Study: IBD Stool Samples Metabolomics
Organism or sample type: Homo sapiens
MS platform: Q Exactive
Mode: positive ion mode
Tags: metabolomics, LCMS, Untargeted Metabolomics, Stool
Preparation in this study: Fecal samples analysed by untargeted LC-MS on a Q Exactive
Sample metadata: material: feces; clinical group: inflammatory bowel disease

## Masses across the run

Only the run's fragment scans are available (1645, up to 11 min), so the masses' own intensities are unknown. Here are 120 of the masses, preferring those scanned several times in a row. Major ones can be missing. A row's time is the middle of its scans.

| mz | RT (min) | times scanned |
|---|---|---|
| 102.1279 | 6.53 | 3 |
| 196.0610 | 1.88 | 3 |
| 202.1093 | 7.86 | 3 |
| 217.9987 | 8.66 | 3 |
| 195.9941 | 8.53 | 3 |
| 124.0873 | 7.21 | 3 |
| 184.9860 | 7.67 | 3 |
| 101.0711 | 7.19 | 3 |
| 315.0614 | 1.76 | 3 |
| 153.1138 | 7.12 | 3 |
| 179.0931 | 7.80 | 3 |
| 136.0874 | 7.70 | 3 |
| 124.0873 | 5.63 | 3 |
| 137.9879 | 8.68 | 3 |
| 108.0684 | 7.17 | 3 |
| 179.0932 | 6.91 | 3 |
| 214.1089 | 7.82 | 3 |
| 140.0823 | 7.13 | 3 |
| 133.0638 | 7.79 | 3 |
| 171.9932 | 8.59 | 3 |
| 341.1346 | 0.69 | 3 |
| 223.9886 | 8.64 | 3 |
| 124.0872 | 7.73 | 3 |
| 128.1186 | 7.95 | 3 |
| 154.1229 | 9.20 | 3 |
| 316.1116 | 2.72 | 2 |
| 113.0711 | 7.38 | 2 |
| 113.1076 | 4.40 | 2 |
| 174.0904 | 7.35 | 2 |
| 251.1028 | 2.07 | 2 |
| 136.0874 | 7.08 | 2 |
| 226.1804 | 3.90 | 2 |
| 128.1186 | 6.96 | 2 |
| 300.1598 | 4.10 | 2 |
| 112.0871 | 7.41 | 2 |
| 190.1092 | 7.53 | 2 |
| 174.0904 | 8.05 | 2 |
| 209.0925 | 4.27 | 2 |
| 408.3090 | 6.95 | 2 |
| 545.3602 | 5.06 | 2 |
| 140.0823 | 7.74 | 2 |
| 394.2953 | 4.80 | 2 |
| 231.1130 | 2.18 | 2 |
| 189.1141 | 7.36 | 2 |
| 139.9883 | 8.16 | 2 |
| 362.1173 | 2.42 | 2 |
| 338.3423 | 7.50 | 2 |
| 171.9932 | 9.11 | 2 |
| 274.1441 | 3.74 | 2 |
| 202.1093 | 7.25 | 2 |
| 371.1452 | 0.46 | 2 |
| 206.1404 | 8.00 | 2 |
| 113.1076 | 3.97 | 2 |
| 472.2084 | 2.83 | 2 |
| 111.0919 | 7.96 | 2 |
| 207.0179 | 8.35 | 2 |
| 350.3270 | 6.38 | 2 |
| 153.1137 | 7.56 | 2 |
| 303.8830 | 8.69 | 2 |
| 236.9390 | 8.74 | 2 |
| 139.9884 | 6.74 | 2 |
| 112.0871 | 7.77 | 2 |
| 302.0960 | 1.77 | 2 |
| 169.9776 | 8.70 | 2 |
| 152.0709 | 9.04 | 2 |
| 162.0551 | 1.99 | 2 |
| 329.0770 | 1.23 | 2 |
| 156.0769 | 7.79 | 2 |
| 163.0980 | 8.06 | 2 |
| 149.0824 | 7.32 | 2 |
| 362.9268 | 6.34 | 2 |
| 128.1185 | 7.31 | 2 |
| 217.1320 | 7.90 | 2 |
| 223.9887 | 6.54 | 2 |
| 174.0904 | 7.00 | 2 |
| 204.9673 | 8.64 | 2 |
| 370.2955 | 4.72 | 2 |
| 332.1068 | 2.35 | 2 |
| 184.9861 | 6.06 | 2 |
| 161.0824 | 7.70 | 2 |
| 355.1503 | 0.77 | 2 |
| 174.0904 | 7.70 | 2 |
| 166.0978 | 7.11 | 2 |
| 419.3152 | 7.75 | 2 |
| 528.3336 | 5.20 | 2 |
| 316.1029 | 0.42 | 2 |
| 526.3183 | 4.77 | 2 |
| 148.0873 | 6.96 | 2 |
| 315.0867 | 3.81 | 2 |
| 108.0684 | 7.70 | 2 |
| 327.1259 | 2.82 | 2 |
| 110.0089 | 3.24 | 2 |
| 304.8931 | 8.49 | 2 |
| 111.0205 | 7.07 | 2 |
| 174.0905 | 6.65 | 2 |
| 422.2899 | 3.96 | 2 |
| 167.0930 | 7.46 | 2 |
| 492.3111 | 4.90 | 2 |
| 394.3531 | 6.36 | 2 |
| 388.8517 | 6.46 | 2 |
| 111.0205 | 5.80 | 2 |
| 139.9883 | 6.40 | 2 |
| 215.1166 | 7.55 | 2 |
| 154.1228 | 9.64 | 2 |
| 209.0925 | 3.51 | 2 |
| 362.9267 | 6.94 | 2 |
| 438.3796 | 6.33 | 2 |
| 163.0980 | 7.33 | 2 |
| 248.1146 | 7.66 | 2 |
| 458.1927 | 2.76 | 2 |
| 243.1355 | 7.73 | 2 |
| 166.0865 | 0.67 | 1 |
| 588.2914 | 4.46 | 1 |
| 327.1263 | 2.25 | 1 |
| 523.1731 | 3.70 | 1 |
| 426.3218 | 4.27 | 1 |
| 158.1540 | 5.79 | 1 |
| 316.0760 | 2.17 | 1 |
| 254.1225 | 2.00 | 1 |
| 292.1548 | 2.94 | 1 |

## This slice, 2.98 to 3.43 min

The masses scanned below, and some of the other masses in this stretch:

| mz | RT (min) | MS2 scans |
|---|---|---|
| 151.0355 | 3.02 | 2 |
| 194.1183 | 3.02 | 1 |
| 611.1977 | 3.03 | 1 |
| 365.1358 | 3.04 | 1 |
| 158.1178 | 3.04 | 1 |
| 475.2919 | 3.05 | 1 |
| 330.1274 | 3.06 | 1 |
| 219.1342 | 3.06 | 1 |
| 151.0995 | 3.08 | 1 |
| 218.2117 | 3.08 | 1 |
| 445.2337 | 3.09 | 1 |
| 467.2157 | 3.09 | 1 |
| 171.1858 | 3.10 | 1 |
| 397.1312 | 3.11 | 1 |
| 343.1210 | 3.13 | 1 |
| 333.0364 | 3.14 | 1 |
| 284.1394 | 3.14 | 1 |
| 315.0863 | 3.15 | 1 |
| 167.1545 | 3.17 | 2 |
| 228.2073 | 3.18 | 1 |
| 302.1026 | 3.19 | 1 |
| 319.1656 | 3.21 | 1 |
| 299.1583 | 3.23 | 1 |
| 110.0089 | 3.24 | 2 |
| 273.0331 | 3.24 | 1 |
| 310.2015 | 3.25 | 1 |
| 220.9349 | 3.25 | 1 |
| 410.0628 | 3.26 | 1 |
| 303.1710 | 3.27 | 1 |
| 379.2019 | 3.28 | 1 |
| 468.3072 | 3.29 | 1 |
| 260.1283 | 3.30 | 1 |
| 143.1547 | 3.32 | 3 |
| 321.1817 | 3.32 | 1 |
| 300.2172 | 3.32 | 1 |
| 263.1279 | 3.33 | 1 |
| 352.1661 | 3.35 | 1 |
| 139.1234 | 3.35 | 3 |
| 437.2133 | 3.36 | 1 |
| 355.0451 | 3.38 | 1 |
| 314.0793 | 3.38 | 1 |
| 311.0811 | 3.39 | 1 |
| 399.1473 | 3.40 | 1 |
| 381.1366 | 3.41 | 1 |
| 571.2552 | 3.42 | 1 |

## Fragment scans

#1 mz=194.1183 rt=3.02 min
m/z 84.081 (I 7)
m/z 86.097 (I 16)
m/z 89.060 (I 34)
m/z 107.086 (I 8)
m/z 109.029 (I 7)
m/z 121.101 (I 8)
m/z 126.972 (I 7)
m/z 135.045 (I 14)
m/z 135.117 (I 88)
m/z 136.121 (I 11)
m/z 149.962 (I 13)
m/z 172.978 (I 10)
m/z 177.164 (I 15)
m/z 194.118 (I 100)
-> Ion C11H16NO2+, likely [M+H]+ of C11H15NO2; structure open. A better scan would help confirm this.
Assigned peaks:
  84.081 = C5H10N+
  86.097 = C5H12N+
  107.086 = C8H11+ loss of C3H5NO2
  109.029 = C6H5O2+ loss of C5H11N
  121.101 = C9H13+ loss of C2H3NO2
  135.045 = C8H7O2+ loss of C3H9N
  135.117 = C10H15+ loss of CHNO2
  194.118 = precursor

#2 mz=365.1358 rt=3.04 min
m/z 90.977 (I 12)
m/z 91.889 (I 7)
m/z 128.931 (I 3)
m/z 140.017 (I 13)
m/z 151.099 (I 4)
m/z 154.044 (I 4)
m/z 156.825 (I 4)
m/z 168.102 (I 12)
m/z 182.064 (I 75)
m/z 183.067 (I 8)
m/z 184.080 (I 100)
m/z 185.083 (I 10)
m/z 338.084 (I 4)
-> By mass alone: 168.102 C9H14NO2+. Tentative formulas, best first: C18H25N2O2S2+, score 0.27. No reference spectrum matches.

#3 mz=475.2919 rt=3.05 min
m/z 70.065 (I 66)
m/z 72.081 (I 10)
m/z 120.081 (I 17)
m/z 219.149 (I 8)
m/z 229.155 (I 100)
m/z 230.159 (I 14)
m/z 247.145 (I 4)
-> Composition C25H39N4O5+; not identified further. Class: Polypeptides.
Assigned peaks:
  70.065 = C4H8N+
  72.081 = C4H10N+
  120.081 = C8H10N+
  219.149 = C13H19N2O+
  229.155 = C11H21N2O3+
  247.145 = C14H19N2O2+

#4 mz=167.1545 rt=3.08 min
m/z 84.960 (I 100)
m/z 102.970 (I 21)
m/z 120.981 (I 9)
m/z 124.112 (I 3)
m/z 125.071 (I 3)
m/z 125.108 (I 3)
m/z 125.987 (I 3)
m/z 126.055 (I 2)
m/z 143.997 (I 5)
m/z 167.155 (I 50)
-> Tentative composition C10H19N2+. The call may need more than this one scan. Some main peaks are unassigned, so the spectrum may be mixed.

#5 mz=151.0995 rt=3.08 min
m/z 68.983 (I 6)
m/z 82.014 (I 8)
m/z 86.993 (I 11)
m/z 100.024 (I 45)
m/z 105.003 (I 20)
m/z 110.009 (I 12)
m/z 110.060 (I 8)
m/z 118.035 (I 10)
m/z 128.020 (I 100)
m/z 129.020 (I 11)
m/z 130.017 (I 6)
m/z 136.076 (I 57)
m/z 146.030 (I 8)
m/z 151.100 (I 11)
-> By mass alone: 136.076 C8H10NO+, 110.060 C6H8NO+. No formula scored well. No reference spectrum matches.

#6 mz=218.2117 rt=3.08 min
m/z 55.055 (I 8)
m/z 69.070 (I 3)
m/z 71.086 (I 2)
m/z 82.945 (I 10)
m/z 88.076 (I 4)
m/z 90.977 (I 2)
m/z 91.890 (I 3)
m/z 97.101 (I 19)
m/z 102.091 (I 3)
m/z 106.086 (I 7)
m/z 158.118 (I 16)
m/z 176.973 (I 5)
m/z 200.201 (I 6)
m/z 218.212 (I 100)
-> Tentative composition C12H28NO2+.
Assigned peaks:
  55.055 = C4H7+
  69.070 = C5H9+
  71.086 = C5H11+
  97.101 = C7H13+
  200.201 = C12H26NO+ loss of H2O
  218.212 = precursor

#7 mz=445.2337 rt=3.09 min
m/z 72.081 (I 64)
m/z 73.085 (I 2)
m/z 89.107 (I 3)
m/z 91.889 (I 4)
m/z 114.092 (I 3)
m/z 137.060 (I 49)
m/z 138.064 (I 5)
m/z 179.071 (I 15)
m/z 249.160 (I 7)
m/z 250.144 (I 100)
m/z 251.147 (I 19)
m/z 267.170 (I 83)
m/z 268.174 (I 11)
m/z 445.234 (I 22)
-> [M+H]+ of C24H32N2O6; best candidate, uncertain: JBIR-94, COc1cc(CCC(=O)NCCCCNC(=O)CCc2ccc(O)c(OC)c2)ccc1O. Class: Phenols.
Assigned peaks:
  72.081 = C4H10N+
  137.060 = C8H9O2+
  179.071 = C10H11O3+
  249.160 = C14H21N2O2+
  250.144 = C14H20NO3+
  267.170 = C14H23N2O3+
  445.234 = precursor
Possible structures for C24H32N2O6 [M+H]+ (probability):
  JBIR-94, COc1cc(CCC(=O)NCCCCNC(=O)CCc2ccc(O)c(OC)c2)ccc1O 70%
  something else 30%

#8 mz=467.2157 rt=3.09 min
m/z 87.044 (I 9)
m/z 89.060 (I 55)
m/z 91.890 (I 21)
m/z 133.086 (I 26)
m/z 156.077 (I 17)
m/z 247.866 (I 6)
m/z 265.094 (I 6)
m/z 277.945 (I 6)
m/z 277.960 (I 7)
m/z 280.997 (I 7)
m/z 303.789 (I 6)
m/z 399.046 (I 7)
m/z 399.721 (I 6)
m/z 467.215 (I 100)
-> Comes out with scan 7, and together they fit one molecule, C24H32N2O6, as [M+H]+ there and [M+Na]+ here. So this ion is probably C24H32N2NaO6+.
Assigned peaks:
  87.044 = C4H7O2+
  265.094 = C14H14N2NaO2+
  467.215 = precursor

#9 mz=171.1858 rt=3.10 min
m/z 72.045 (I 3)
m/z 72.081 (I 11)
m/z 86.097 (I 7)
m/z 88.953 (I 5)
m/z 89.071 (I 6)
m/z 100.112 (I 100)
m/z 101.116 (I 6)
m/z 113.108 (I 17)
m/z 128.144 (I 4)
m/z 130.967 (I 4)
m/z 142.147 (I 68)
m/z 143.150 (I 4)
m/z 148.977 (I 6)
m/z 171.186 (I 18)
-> Ion C10H23N2+, likely [M+H]+ of C10H22N2; structure open.
Assigned peaks:
  72.081 = C4H10N+ loss of C6H13N
  86.097 = C5H12N+ loss of C5H11N
  100.112 = C6H14N+ loss of C4H9N
  113.108 = C6H13N2+ loss of C4H10
  171.186 = precursor
Possible structures for C10H22N2 [M+H]+ (probability):
  N,N,N',N'-tetraethylethene-1,2-diamine, CCN(C=CN(CC)CC)CC 17%
  something else 83%

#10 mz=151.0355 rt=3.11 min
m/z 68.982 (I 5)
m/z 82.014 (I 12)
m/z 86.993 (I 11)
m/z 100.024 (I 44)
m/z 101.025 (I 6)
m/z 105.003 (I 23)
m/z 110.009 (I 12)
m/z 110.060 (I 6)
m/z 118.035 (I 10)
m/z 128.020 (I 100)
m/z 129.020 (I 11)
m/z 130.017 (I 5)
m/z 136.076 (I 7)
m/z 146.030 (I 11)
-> Reads as magnesium adduct ion (MgC5H7N2O2+).

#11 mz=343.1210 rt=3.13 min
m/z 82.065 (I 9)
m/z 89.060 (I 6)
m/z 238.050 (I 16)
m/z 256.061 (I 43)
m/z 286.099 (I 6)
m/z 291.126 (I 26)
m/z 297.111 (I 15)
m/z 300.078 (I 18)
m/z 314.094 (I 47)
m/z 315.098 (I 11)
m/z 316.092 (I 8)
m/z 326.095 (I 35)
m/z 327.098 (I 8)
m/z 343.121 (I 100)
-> Precursor loses NH3 to 326.095. By mass alone: 89.060 C4H9O2+, 82.065 C5H8N+. No formula scored well. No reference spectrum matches.

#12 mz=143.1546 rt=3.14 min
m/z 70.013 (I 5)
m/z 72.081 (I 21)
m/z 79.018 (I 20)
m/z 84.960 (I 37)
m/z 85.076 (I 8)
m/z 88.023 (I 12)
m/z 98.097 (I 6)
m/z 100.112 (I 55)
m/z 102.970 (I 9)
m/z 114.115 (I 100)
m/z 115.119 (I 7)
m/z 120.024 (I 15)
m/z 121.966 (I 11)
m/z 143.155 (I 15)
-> Ion C8H19N2+, likely [M+H]+ of C8H18N2; structure open.
Assigned peaks:
  72.081 = C4H10N+ loss of C4H9N
  85.076 = C4H9N2+ loss of C4H10
  98.097 = C6H12N+ loss of C2H7N
  100.112 = C6H14N+ loss of C2H5N
  143.155 = precursor

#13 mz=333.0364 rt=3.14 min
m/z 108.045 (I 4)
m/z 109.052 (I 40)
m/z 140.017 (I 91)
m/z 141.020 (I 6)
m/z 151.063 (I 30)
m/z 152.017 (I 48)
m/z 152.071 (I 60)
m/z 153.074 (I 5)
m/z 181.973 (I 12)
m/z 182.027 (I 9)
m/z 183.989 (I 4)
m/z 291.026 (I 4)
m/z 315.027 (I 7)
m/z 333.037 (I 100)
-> Tentative composition C15H13N2O3S2+.
Assigned peaks:
  108.045 = C6H6NO+
  109.052 = C6H7NO+•
  140.017 = C6H6NOS+
  151.063 = C8H9NO2+•
  152.017 = C7H6NOS+
  181.973 = C7H4NOS2+
  182.027 = C8H8NO2S+
  291.026 = C13H11N2O2S2+ loss of C2H2O
  315.027 = C15H11N2O2S2+ loss of H2O
  333.037 = precursor

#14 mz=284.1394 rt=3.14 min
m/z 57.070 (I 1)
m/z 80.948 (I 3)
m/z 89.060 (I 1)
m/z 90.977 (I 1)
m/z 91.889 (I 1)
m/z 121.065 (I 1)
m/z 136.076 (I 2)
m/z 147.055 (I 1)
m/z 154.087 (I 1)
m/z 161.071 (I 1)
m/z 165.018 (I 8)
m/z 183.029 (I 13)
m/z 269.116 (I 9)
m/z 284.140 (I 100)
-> By mass alone: 136.076 C8H10NO+, 121.065 C8H9O+, 89.060 C4H9O2+, 57.070 C4H9+. No formula scored well. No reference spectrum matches.

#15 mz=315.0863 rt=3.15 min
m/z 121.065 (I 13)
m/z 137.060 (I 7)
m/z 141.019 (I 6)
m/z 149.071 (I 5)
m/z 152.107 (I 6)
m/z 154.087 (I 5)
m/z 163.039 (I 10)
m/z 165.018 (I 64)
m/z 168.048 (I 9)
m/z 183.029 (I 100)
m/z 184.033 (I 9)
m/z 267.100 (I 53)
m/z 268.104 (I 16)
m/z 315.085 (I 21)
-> Ion C17H15O6+, likely [M+H]+ of C17H14O6; structure open.
Assigned peaks:
  121.065 = C8H9O+
  137.060 = C8H9O2+
  141.019 = C6H5O4+
  163.039 = C9H7O3+
  165.018 = C8H5O4+
  183.029 = C8H7O5+
  315.085 = precursor

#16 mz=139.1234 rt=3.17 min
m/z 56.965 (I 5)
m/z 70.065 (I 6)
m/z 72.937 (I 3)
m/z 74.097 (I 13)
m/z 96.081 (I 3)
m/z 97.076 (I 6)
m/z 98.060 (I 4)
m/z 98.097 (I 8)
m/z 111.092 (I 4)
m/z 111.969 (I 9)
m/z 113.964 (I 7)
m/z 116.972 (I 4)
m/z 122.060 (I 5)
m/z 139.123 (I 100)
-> Tentative composition C8H15N2+. A better scan would help confirm this.

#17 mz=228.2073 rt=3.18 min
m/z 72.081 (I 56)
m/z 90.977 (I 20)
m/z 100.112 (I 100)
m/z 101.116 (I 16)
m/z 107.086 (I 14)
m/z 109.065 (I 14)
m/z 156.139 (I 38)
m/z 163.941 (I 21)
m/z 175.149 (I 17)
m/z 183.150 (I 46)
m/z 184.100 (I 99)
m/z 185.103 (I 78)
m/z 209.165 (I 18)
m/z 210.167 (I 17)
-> Tentative composition C12H26N3O+. The call may need more than this one scan.

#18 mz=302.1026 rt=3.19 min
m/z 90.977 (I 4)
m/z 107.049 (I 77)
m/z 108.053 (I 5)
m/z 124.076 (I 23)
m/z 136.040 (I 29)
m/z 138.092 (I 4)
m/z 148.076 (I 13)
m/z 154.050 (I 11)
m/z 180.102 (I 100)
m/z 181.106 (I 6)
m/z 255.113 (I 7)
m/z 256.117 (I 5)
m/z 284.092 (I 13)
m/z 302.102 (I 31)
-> Ion C16H16NO5+, likely [M+H]+ of C16H15NO5; structure open. Class: Benzene and substituted derivatives.
Assigned peaks:
  107.049 = C7H7O+
  124.076 = C7H10NO+
  136.040 = C7H6NO2+
  148.076 = C9H10NO+
  154.050 = C7H8NO3+
  284.092 = C16H14NO4+ loss of H2O
  302.102 = precursor

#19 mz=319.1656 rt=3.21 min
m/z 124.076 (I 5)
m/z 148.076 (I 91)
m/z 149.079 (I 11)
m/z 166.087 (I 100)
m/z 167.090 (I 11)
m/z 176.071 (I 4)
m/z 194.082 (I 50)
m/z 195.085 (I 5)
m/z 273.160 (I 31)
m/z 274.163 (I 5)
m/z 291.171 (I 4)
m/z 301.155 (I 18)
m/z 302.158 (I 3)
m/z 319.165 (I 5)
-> Ion C17H23N2O4+, likely [M+H]+ of C17H22N2O4; structure open.
Assigned peaks:
  124.076 = C7H10NO+
  148.076 = C9H10NO+
  166.087 = C9H12NO2+
  176.071 = C10H10NO2+
  194.082 = C10H12NO3+
  273.160 = C16H21N2O2+ loss of CH2O2
  291.171 = C16H23N2O3+ loss of CO
  301.155 = C17H21N2O3+ loss of H2O
  319.165 = precursor

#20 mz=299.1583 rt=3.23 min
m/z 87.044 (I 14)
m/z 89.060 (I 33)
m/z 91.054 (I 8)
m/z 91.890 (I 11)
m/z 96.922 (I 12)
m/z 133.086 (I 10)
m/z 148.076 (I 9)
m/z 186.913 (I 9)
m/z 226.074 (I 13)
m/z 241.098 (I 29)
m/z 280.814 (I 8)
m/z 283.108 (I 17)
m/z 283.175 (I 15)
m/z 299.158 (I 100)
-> By mass alone: 133.086 C6H13O3+, 91.054 C7H7+, 89.060 C4H9O2+, 87.044 C4H7O2+. No formula scored well. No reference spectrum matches.

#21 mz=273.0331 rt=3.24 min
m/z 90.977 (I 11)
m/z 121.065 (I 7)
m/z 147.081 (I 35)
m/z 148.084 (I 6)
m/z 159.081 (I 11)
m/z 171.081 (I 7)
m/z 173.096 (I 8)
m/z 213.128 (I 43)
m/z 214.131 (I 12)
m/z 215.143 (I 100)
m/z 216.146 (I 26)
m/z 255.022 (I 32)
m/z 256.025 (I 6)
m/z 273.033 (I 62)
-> Precursor loses H2O to 255.022. No formula scored well. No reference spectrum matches.

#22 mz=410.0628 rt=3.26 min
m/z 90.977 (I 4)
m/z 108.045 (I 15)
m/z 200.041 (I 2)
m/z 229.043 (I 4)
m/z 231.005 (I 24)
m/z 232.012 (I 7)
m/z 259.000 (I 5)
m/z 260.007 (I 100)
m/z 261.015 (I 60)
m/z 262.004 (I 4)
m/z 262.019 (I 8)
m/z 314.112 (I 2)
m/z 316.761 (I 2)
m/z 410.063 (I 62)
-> By mass alone: 108.045 C6H6NO+. Tentative formulas, best first: C14H17N3NaO8S+, score 0.15. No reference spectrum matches.

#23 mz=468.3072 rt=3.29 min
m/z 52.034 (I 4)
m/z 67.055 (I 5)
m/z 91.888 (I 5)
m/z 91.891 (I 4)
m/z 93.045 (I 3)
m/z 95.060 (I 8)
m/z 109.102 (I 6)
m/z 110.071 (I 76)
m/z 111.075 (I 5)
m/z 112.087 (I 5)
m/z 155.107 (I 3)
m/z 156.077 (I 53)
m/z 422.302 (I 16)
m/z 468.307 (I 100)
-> Ion C24H42N3O6+, likely [M+H]+ of C24H41N3O6; structure open. Class: Carboxylic acids and derivatives.
Assigned peaks:
  67.055 = C5H7+
  93.045 = C5H5N2+
  95.060 = C5H7N2+
  109.102 = C8H13+
  110.071 = C5H8N3+
  112.087 = C5H10N3+
  155.107 = C9H15O2+
  156.077 = C6H10N3O2+
  422.302 = C23H40N3O4+ loss of CH2O2
  468.307 = precursor

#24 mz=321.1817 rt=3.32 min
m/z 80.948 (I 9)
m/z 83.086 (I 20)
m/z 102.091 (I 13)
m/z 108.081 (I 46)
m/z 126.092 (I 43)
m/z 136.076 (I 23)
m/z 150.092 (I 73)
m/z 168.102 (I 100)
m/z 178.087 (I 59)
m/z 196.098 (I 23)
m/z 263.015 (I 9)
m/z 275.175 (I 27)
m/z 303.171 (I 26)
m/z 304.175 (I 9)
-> Ion C17H25N2O4+, likely [M+H]+ of C17H24N2O4; structure open.
Assigned peaks:
  83.086 = C6H11+
  102.091 = C5H12NO+
  108.081 = C7H10N+
  126.092 = C7H12NO+
  136.076 = C8H10NO+
  150.092 = C9H12NO+
  168.102 = C9H14NO2+
  178.087 = C10H12NO2+
  196.098 = C10H14NO3+
  275.175 = C16H23N2O2+ loss of CH2O2
  303.171 = C17H23N2O3+ loss of H2O

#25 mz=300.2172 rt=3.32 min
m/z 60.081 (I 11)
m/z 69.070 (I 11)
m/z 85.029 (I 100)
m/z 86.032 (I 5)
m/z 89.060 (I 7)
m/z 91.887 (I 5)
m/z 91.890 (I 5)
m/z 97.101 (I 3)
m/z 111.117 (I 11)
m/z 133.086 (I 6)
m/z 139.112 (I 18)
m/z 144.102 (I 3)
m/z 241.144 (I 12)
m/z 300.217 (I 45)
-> [M+H]+ of CAR 9:1, C16H29NO4 (rule-based lipid annotation). The chain is known only by its carbons and double bonds.
Assigned peaks:
  60.081 = C3H10N+
  69.070 = C5H9+
  85.029 = C4H5O2+
  111.117 = C8H15+
  139.112 = C9H15O+
  241.144 = C13H21O4+ loss of C3H9N
  300.217 = precursor

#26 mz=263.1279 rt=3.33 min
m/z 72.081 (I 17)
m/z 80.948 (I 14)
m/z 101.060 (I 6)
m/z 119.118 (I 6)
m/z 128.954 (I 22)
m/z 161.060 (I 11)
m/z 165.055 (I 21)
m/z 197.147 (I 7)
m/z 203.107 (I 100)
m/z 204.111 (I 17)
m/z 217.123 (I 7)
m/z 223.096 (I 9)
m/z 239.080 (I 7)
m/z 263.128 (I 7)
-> Composition C15H19O4+; not identified further.
Assigned peaks:
  101.060 = C5H9O2+
  161.060 = C10H9O2+
  165.055 = C9H9O3+ loss of C6H10O
  203.107 = C13H15O2+ loss of C2H4O2
  217.123 = C14H17O2+ loss of CH2O2
  223.096 = C12H15O4+ loss of C3H4
  263.128 = precursor

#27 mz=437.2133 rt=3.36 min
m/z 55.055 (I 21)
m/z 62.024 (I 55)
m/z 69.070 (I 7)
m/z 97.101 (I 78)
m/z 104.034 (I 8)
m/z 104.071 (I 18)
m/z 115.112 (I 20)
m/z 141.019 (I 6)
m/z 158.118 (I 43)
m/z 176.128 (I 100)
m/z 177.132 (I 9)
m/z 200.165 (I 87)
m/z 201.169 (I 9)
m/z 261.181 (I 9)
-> Ion C18H33N2O10+, likely [M+H]+ of C18H32N2O10; structure open. Class: Carboxylic acids and derivatives.
Assigned peaks:
  55.055 = C4H7+
  62.024 = CH4NO2+
  69.070 = C5H9+
  97.101 = C7H13+
  104.034 = C3H6NO3+
  104.071 = C4H10NO2+
  115.112 = C7H15O+
  141.019 = C6H5O4+
  158.118 = C8H16NO2+
  176.128 = C8H18NO3+
  200.165 = C11H22NO2+
  261.181 = C12H25N2O4+
Possible structures for C18H32N2O10 [M+H]+ (probability):
  CCCC(C)(COC(=O)NC(C)C)COC(=O)NC1OC(C(=O)O)C(O)C(O)C1O 45%
  something else 55%

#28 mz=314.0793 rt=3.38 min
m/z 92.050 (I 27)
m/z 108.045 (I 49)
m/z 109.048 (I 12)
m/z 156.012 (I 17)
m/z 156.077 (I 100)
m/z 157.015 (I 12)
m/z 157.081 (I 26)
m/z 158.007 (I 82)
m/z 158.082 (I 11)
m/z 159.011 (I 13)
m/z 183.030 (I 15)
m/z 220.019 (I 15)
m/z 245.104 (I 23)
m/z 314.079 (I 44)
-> By mass alone: 156.077 C6H10N3O2+, 108.045 C6H6NO+, 92.050 C6H6N+. No formula scored well. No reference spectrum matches.

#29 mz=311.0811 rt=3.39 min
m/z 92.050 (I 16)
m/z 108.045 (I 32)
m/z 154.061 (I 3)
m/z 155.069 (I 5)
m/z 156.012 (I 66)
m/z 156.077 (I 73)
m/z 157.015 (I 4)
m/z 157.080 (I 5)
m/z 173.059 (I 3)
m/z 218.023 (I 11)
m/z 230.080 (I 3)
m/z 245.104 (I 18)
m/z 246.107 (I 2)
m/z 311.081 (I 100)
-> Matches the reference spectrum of Sulfadimethoxine. Formula C12H14N4O4S, ion [M+H]+, structure COc1cc(NS(=O)(=O)c2ccc(N)cc2)nc(OC)n1. The isomer Sulfadoxine (COc1ncnc(NS(=O)(=O)c2ccc(N)cc2)c1OC) fits about as well. Class: Benzenoids > Benzene and substituted derivatives.
Assigned peaks:
  92.050 = C6H6N+
  108.045 = C6H6NO+
  154.061 = C6H8N3O2+
  156.012 = C6H6NO2S+
  156.077 = C6H10N3O2+
  218.023 = C6H8N3O4S+ loss of C6H7N
  245.104 = C12H13N4O2+ loss of H2O2S
  311.081 = precursor

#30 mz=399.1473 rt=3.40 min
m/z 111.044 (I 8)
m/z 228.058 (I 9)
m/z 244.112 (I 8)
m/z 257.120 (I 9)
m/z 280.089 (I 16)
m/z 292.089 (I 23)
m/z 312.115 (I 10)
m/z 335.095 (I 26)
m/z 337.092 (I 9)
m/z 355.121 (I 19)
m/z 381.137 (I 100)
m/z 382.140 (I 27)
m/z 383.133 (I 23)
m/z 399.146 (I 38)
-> Ion C22H24ClN2O3+, likely [M+H]+ of C22H23ClN2O3; structure open. Class: Benzazepines.
Assigned peaks:
  111.044 = C6H7O2+
  228.058 = C14H11ClN+
  244.112 = C18H14N+
  280.089 = C18H15ClN+
  292.089 = C19H15ClN+
  312.115 = C19H19ClNO+ loss of C3H5NO2
  335.095 = C20H16ClN2O+
  355.121 = C20H20ClN2O2+ loss of C2H4O
  381.137 = C22H22ClN2O2+ loss of H2O
  399.146 = precursor
Possible structures for C22H23ClN2O3 [M+H]+ (probability):
  CCOC(=O)N1CCC(=C2c3ccc(Cl)cc3C(O)Cc3cccnc32)CC1 20%
  CCOC(=O)N1CCC(=C2c3ccc(Cl)cc3CC(O)c3cccnc32)CC1 8%
  something else 72%

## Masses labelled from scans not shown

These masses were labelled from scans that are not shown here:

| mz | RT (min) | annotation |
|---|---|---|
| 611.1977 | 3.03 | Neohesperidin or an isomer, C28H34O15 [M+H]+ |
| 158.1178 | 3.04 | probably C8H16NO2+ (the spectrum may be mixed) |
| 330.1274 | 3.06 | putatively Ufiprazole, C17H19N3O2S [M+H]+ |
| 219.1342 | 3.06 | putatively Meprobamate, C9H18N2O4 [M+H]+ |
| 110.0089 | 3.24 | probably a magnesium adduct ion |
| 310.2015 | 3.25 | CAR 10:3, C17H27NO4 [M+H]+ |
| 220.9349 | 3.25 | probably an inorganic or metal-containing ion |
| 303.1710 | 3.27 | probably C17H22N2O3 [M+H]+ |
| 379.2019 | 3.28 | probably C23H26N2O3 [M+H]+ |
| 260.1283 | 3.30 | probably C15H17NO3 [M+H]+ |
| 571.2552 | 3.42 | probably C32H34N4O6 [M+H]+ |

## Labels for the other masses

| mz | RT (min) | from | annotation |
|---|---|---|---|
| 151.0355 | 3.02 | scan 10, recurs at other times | probably a magnesium adduct ion (perhaps background, or a peak's tail) |
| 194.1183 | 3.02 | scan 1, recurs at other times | probably C11H15NO2 [M+H]+ (perhaps background, or a peak's tail) |
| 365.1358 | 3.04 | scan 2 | unknown |
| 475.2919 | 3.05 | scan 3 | C25H39N4O5+ |
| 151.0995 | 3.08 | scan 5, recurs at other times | unknown (perhaps background, or a peak's tail) |
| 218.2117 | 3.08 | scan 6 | tentatively C12H28NO2+ |
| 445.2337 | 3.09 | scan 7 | tentatively JBIR-94, C24H32N2O6 [M+H]+ |
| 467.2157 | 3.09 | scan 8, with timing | probably [M+Na]+ of the molecule that gives 445.2337 (tentatively JBIR-94) |
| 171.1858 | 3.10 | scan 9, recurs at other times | probably C10H22N2 [M+H]+ (perhaps background, or a peak's tail) |
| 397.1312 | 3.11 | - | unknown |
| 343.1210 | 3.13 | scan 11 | unknown |
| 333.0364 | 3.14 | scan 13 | tentatively C15H13N2O3S2+ |
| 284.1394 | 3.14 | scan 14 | unknown |
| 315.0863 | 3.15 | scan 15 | probably C17H14O6 [M+H]+ |
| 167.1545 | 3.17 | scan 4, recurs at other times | tentatively C10H19N2+ (the spectrum may be mixed) (perhaps background, or a peak's tail) |
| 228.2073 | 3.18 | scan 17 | tentatively C12H26N3O+ |
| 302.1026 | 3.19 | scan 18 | probably C16H15NO5 [M+H]+ |
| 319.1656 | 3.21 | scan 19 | probably C17H22N2O4 [M+H]+ |
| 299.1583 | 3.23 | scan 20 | unknown |
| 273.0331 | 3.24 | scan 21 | unknown |
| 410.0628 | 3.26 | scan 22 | unknown |
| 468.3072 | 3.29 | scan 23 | probably C24H41N3O6 [M+H]+ |
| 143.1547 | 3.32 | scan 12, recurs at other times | probably C8H18N2 [M+H]+ (perhaps background, or a peak's tail) |
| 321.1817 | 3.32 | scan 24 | probably C17H24N2O4 [M+H]+ |
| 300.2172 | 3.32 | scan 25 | CAR 9:1, C16H29NO4 [M+H]+ |
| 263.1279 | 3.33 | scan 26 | C15H19O4+ |
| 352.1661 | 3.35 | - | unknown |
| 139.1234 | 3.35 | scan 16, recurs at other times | tentatively C8H15N2+ (perhaps background, or a peak's tail) |
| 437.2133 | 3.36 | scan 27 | probably C18H32N2O10 [M+H]+ |
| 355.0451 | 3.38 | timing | probably [M+2Na-H]+ of the molecule that gives 311.0811 (putatively Sulfadimethoxine or an isomer), often an added standard |
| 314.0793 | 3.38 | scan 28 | unknown |
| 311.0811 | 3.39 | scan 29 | putatively Sulfadimethoxine or an isomer, C12H14N4O4S [M+H]+, often an added standard |
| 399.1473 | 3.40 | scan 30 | probably C22H23ClN2O3 [M+H]+ |
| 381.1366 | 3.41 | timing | probably [M+H-H2O]+ of the molecule that gives 399.1473 (C22H23ClN2O3) |

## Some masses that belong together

- At 3.09 min, 2 masses probably come from one molecule, tentatively JBIR-94 (C24H32N2O6): 445.2337 [M+H]+ and 467.2157 [M+Na]+.
- At 3.39 min, 2 masses probably come from one molecule, putatively Sulfadimethoxine or an isomer (C12H14N4O4S), often an added standard: 311.0811 [M+H]+ and 355.0451 [M+2Na-H]+.
- At 3.40 min, 2 masses probably come from one molecule, C22H23ClN2O3: 399.1473 [M+H]+ and 381.1366 [M+H-H2O]+.